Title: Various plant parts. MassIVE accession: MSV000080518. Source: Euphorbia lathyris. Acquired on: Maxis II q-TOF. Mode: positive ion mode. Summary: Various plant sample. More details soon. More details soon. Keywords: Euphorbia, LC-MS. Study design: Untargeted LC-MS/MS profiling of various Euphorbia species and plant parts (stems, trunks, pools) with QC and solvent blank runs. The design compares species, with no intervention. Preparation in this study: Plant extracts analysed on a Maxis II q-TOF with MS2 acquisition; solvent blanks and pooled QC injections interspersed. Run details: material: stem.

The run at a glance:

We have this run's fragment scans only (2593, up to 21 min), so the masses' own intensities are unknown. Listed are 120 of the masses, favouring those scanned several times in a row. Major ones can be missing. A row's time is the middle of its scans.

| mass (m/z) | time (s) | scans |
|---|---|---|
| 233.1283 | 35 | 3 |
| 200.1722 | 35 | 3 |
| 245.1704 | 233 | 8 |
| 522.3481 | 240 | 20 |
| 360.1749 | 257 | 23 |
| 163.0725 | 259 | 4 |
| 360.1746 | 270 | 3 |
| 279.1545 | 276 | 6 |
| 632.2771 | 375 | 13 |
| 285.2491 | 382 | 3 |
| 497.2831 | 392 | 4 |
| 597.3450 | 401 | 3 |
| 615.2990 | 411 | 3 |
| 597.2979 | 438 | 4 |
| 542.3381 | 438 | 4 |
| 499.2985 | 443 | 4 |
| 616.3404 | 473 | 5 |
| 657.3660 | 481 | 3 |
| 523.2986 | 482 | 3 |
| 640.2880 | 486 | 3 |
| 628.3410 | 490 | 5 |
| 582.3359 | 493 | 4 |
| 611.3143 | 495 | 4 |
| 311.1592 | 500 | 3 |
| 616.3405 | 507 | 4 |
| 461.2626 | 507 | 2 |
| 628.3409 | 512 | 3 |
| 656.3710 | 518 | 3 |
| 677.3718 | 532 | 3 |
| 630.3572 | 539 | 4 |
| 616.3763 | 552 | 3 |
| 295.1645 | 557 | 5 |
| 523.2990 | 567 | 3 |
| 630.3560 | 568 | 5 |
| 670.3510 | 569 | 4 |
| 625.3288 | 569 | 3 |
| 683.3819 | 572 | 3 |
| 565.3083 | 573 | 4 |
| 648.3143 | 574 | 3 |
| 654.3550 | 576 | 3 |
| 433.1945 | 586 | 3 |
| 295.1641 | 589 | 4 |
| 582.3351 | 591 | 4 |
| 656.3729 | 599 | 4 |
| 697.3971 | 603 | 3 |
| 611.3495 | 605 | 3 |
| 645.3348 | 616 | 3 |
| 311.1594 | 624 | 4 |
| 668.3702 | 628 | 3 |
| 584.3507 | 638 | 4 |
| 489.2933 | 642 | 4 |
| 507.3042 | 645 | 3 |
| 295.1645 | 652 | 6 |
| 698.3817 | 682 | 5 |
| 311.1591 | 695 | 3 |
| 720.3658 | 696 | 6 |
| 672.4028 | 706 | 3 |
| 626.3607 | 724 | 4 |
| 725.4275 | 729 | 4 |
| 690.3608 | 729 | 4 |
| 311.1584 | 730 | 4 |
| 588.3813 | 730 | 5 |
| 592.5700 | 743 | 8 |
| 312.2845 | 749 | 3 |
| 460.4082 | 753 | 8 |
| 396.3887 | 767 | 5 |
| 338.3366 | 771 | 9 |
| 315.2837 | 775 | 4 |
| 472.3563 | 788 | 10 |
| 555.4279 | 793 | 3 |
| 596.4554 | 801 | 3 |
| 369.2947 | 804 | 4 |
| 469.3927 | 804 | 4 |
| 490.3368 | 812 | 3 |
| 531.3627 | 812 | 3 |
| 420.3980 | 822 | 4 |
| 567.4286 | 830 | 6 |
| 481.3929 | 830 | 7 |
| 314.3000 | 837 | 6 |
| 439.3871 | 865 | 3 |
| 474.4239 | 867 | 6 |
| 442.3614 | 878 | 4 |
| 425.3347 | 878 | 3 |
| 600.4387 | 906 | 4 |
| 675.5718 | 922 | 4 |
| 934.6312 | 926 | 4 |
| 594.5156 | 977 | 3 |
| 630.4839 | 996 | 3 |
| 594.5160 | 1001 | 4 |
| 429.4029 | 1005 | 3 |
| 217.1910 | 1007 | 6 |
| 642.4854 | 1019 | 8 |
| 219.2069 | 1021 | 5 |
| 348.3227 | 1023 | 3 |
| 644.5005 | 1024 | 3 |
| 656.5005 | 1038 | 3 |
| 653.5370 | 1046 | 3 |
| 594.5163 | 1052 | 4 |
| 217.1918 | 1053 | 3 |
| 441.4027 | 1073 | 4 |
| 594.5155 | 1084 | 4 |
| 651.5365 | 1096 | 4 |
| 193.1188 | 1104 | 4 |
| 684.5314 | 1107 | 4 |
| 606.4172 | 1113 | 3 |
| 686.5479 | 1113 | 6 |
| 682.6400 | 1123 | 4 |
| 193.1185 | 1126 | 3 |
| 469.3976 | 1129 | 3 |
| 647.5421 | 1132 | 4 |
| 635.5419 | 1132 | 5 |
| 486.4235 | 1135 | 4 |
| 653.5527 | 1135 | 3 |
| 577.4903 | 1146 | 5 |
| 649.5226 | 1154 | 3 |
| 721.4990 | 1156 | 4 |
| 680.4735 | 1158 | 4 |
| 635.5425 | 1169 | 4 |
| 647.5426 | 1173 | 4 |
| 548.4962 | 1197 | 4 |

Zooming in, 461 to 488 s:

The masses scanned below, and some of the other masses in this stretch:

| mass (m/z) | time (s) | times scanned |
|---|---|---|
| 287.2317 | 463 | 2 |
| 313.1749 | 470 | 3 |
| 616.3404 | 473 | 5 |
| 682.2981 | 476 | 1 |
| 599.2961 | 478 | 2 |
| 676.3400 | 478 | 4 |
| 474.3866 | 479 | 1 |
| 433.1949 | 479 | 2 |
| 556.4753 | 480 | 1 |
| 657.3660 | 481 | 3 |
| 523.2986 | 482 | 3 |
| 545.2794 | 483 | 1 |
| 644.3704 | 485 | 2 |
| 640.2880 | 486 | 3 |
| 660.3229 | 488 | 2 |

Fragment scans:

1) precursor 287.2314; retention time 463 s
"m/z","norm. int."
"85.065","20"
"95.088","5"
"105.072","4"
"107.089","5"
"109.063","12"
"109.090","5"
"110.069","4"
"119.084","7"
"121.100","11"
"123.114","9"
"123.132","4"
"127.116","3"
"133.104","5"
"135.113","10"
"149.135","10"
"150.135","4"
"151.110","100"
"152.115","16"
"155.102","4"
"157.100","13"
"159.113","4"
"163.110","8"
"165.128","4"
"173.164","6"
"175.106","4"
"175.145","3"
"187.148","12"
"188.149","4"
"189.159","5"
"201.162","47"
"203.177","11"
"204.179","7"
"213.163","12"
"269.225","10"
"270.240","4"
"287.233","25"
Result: Ranked ion formulas (unconfirmed): C15H31N2O3+, score 0.28.

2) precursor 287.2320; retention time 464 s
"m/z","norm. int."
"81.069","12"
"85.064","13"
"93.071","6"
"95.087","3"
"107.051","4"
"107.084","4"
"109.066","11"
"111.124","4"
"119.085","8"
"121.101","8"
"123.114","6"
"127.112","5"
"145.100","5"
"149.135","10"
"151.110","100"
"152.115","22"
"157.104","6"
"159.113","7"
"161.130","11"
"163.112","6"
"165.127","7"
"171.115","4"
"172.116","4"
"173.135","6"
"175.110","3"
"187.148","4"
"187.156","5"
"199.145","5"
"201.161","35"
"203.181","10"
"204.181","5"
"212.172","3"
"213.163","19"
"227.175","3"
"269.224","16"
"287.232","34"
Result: Ranked ion formulas (unconfirmed): C15H31N2O3+, score 0.59. The first would be C15H30N2O3 as [M+H]+. If C15H31N2O3+: assigned product ions: 269.224 C15H29N2O2+, 199.145 C10H19N2O2+, 187.148 C14H19+, 161.130 C7H17N2O2+, 159.113 C7H15N2O2+, 151.110 C10H15O+, 145.100 C11H13+, 127.112 C8H15O+, 121.101 C9H13+, 119.085 C9H11+, 109.066 C7H9O+, 107.084 C8H11+, 93.071 C7H9+, 85.064 C5H9O+, 81.069 C6H9+.

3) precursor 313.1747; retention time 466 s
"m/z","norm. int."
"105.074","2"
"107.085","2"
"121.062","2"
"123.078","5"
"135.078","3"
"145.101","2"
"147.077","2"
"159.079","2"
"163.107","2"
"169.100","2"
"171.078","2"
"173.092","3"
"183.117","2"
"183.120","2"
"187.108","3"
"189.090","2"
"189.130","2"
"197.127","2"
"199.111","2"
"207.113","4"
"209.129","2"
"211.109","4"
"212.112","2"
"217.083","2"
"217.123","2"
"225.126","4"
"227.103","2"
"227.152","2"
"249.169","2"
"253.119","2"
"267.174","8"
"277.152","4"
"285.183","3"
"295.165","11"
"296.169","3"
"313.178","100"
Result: Neutral losses: H2O to 295.165, 2 H2O to 277.152.

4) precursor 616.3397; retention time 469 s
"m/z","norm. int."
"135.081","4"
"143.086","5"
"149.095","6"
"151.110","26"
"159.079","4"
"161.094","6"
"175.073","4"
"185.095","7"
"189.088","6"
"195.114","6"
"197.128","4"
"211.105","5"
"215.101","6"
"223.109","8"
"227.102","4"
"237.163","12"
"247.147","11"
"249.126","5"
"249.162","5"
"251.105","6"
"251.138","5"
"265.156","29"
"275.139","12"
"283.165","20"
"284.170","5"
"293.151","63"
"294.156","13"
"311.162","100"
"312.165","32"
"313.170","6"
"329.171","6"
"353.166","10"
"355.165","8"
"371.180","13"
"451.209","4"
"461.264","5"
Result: Ion C34H50NO9+, likely [M+NH4]+ of C34H46O9; structure open. This scan alone may not settle the call.
Peak formulas, by exact mass:
  135.081 C9H11O+
  143.086 C11H11+
  149.095 C10H13O+
  151.110 C10H15O+
  159.079 C11H11O+
  161.094 C11H13O+
  175.073 C11H11O2+
  185.095 C13H13O+
  223.109 C16H15O+
  237.163 C18H21+
  247.147 C19H19+
  249.126 C18H17O+
  249.162 C19H21+
  251.105 C17H15O2+
  265.156 C19H21O+
  275.139 C20H19O+
  293.151 C20H21O2+
  311.162 C20H23O3+
  329.171 C20H25O4+

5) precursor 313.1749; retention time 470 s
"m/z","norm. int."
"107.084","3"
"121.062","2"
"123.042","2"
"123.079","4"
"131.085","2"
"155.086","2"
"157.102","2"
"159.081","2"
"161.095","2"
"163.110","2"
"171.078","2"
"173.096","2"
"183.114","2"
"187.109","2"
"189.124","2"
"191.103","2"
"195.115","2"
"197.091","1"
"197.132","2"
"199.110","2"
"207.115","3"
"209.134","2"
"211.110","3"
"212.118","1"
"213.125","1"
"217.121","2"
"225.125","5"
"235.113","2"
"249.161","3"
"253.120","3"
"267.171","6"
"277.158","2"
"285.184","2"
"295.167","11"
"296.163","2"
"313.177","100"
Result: Ranked ion formulas (unconfirmed): C13H30O6P+, score 0.17. Neutral losses: CH2O2 to 267.171, CH2O2 + H2O to 249.161.

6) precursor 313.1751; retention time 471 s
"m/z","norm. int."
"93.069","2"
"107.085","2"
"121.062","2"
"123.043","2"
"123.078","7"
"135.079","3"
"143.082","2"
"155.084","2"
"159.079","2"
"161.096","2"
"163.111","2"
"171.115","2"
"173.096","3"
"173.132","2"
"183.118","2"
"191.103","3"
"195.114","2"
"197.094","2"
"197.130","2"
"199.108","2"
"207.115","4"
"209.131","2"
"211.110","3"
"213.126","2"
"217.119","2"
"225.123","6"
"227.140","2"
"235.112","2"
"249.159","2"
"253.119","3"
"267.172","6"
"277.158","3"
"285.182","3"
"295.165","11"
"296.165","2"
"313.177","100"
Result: Neutral losses: H2O to 295.165, CO to 285.182, CH2O2 + H2O to 249.159.

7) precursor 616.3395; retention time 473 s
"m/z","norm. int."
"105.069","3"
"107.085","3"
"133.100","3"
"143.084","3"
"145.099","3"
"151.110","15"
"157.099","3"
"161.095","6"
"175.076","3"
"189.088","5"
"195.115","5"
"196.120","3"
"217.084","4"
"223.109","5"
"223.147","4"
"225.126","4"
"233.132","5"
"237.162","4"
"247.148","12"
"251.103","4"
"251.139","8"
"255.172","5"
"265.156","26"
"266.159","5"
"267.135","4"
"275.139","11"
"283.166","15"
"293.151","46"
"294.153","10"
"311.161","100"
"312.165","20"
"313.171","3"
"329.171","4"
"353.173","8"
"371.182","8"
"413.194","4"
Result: Ion C34H50NO9+, likely [M+NH4]+ of C34H46O9; structure open. Class: Prenol lipids.
Peak formulas, by exact mass:
  151.110 C10H15O+
  161.095 C11H13O+
  195.115 C15H15+
  223.109 C16H15O+
  233.132 C18H17+
  247.148 C19H19+
  255.172 C18H23O+
  265.156 C19H21O+
  267.135 C18H19O2+
  275.139 C20H19O+
  283.166 C19H23O2+
  293.151 C20H21O2+
  311.161 C20H23O3+
  329.171 C20H25O4+
  353.173 C22H25O4+
  371.182 C22H27O5+
  413.194 C24H29O6+

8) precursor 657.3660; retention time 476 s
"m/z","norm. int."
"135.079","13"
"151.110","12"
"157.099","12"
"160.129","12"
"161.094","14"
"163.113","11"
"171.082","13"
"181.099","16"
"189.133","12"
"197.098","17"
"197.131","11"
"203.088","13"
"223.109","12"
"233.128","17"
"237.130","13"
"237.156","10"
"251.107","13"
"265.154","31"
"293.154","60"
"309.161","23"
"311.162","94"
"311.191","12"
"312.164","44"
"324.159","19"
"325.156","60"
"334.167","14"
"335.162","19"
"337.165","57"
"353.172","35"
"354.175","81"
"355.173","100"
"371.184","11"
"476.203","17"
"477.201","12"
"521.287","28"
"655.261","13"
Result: Tentative composition C36H53N2O9+. Another ion of the same compound would help confirm this.
Peak formulas, by exact mass:
  135.079 C9H11O+
  151.110 C10H15O+
  161.094 C6H13N2O3+
  163.113 C11H15O+
  171.082 C12H11O+
  181.099 C14H13+
  197.131 C15H17+
  233.128 C13H17N2O2+
  237.130 C10H21O6+
  251.107 C17H15O2+
  265.154 C14H21N2O3+
  293.154 C20H21O2+
  324.159 C20H22NO3+
  354.175 C14H28NO9+

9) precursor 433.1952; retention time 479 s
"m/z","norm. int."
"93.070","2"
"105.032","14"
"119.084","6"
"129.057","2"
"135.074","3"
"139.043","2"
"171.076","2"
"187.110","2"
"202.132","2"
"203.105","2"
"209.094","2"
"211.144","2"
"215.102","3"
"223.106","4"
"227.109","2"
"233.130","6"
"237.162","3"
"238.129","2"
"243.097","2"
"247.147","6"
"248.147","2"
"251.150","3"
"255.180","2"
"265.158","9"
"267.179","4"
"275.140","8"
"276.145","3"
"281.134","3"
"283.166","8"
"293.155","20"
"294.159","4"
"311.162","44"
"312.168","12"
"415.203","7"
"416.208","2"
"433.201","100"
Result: Tentative composition C27H29O5+. This scan alone may not settle the call.
Peak formulas, by exact mass:
  93.070 C7H9+
  105.032 C7H5O+
  119.084 C9H11+
  203.105 C13H15O2+
  209.094 C15H13O+
  233.130 C18H17+
  237.162 C18H21+
  247.147 C19H19+
  265.158 C19H21O+
  275.140 C20H19O+
  281.134 C22H17+
  283.166 C19H23O2+
  293.155 C20H21O2+
  311.162 C20H23O3+
  433.201 C27H29O5+ precursor

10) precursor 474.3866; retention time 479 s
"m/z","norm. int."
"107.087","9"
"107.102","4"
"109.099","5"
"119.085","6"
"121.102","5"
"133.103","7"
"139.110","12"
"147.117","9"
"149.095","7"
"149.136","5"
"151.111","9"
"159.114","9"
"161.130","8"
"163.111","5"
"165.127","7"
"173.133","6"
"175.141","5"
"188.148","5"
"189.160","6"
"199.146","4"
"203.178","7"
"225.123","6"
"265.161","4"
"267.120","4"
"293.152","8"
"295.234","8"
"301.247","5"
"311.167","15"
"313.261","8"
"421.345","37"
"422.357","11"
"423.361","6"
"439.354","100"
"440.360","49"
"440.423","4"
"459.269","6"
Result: Small ions: 121.102 C9H13+, 107.087 C8H11+.

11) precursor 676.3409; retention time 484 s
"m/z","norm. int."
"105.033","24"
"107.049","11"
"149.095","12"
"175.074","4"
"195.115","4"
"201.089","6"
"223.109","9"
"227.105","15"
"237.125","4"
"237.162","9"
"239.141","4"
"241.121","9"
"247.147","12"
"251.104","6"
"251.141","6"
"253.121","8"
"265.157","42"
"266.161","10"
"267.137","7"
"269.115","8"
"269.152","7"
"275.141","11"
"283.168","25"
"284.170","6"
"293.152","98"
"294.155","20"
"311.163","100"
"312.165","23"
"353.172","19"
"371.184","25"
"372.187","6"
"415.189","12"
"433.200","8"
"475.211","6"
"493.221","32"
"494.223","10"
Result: Ion C39H50NO9+, likely [M+NH4]+ of C39H46O9; structure open. This scan alone may not settle the call.
Peak formulas, by exact mass:
  105.033 C7H5O+
  107.049 C7H7O+
  149.095 C10H13O+
  175.074 C11H11O2+
  201.089 C13H13O2+
  223.109 C16H15O+
  227.105 C15H15O2+
  237.125 C17H17O+
  237.162 C18H21+
  241.121 C16H17O2+
  247.147 C19H19+
  251.104 C17H15O2+
  251.141 C18H19O+
  253.121 C17H17O2+
  265.157 C19H21O+
  267.137 C18H19O2+
  269.115 C17H17O3+
  269.152 C18H21O2+
  275.141 C20H19O+
  283.168 C19H23O2+
  293.152 C20H21O2+
  311.163 C20H23O3+
  353.172 C22H25O4+
  371.184 C22H27O5+
  415.189 C27H27O4+
  433.200 C27H29O5+
  475.211 C29H31O6+
  493.221 C29H33O7+

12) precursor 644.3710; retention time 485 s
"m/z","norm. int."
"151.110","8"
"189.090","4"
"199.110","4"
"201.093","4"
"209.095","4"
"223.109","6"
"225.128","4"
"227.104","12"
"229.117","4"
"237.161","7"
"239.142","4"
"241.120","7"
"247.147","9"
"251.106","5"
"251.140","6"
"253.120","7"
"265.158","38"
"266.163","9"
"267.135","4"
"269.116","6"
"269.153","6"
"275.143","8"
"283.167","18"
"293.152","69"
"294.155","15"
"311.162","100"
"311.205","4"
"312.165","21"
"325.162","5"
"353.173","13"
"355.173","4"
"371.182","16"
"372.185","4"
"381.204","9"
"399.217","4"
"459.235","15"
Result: Ion C36H54NO9+, likely [M+NH4]+ of C36H50O9; structure open. Class: Prenol lipids. This scan alone may not settle the call.
Peak formulas, by exact mass:
  151.110 C10H15O+
  201.093 C13H13O2+
  209.095 C15H13O+
  223.109 C16H15O+
  225.128 C16H17O+
  227.104 C15H15O2+
  237.161 C18H21+
  239.142 C17H19O+
  241.120 C16H17O2+
  247.147 C19H19+
  251.106 C17H15O2+
  251.140 C18H19O+
  253.120 C17H17O2+
  265.158 C19H21O+
  267.135 C18H19O2+
  269.116 C17H17O3+
  269.153 C18H21O2+
  275.143 C20H19O+
  283.167 C19H23O2+
  293.152 C20H21O2+
  311.162 C20H23O3+
  325.162 C17H25O6+
  353.173 C22H25O4+
  371.182 C22H27O5+
  381.204 C24H29O4+
  399.217 C24H31O5+
  459.235 C26H35O7+

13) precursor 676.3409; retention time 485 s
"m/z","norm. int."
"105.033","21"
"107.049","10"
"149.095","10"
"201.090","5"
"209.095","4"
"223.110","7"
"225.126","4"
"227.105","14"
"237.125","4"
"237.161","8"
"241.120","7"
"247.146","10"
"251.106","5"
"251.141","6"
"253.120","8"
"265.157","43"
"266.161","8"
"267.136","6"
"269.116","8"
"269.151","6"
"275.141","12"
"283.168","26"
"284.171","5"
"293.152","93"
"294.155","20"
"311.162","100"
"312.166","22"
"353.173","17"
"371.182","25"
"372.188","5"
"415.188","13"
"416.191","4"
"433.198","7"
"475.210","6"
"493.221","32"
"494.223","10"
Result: Ion C39H50NO9+, likely [M+NH4]+ of C39H46O9; structure open. This scan alone may not settle the call.
Peak formulas, by exact mass:
  105.033 C7H5O+
  107.049 C7H7O+
  149.095 C10H13O+
  201.090 C13H13O2+
  223.110 C16H15O+
  225.126 C16H17O+
  227.105 C15H15O2+
  237.125 C17H17O+
  237.161 C18H21+
  241.120 C16H17O2+
  247.146 C19H19+
  251.106 C17H15O2+
  251.141 C18H19O+
  253.120 C17H17O2+
  265.157 C19H21O+
  267.136 C18H19O2+
  269.116 C17H17O3+
  269.151 C18H21O2+
  275.141 C20H19O+
  283.168 C19H23O2+
  293.152 C20H21O2+
  311.162 C20H23O3+
  353.173 C22H25O4+
  415.188 C27H27O4+
  433.198 C27H29O5+
  475.210 C29H31O6+
  493.221 C29H33O7+

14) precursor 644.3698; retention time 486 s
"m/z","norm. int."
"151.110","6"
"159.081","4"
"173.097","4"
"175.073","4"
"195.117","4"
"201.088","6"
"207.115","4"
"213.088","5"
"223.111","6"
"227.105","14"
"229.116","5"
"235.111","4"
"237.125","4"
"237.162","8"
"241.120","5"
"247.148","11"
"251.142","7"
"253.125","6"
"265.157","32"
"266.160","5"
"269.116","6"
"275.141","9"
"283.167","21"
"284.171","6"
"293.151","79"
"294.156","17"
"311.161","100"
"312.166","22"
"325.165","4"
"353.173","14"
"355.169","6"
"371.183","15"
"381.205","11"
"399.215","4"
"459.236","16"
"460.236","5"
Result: Ion C36H54NO9+, likely [M+NH4]+ of C36H50O9; structure open. Class: Prenol lipids.
Peak formulas, by exact mass:
  151.110 C10H15O+
  173.097 C12H13O+
  175.073 C11H11O2+
  195.117 C15H15+
  201.088 C13H13O2+
  213.088 C14H13O2+
  223.111 C16H15O+
  227.105 C15H15O2+
  237.125 C17H17O+
  237.162 C18H21+
  241.120 C16H17O2+
  247.148 C19H19+
  251.142 C18H19O+
  253.125 C10H21O7+
  265.157 C19H21O+
  269.116 C17H17O3+
  275.141 C20H19O+
  283.167 C19H23O2+
  293.151 C20H21O2+
  311.161 C20H23O3+
  325.165 C17H25O6+
  353.173 C22H25O4+
  371.183 C22H27O5+
  381.205 C24H29O4+
  399.215 C24H31O5+
  459.236 C26H35O7+

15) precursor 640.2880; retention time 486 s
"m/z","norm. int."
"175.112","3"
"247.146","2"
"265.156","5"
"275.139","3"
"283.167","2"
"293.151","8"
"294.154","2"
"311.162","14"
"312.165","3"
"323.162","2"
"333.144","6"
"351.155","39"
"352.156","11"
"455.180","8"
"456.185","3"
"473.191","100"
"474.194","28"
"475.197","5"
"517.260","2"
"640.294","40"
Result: Ranked ion formulas (unconfirmed): C38H42NO8+, score 0.09.

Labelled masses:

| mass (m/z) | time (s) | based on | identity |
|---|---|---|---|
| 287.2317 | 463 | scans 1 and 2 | not assigned |
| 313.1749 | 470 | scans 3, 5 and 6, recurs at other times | not assigned (perhaps background, or a peak's tail) |
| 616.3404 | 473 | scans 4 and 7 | probably C34H46O9 [M+NH4]+ |
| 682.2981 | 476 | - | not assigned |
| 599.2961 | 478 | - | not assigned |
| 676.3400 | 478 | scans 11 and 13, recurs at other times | probably C39H46O9 [M+NH4]+ (perhaps background, or a peak's tail) |
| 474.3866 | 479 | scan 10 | not assigned |
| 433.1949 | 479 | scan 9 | tentatively C27H29O5+ |
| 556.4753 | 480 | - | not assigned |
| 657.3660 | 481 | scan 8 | tentatively C36H53N2O9+ |
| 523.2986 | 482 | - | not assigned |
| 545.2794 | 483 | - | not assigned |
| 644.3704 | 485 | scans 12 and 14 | probably C36H50O9 [M+NH4]+ |
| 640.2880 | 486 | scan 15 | not assigned |
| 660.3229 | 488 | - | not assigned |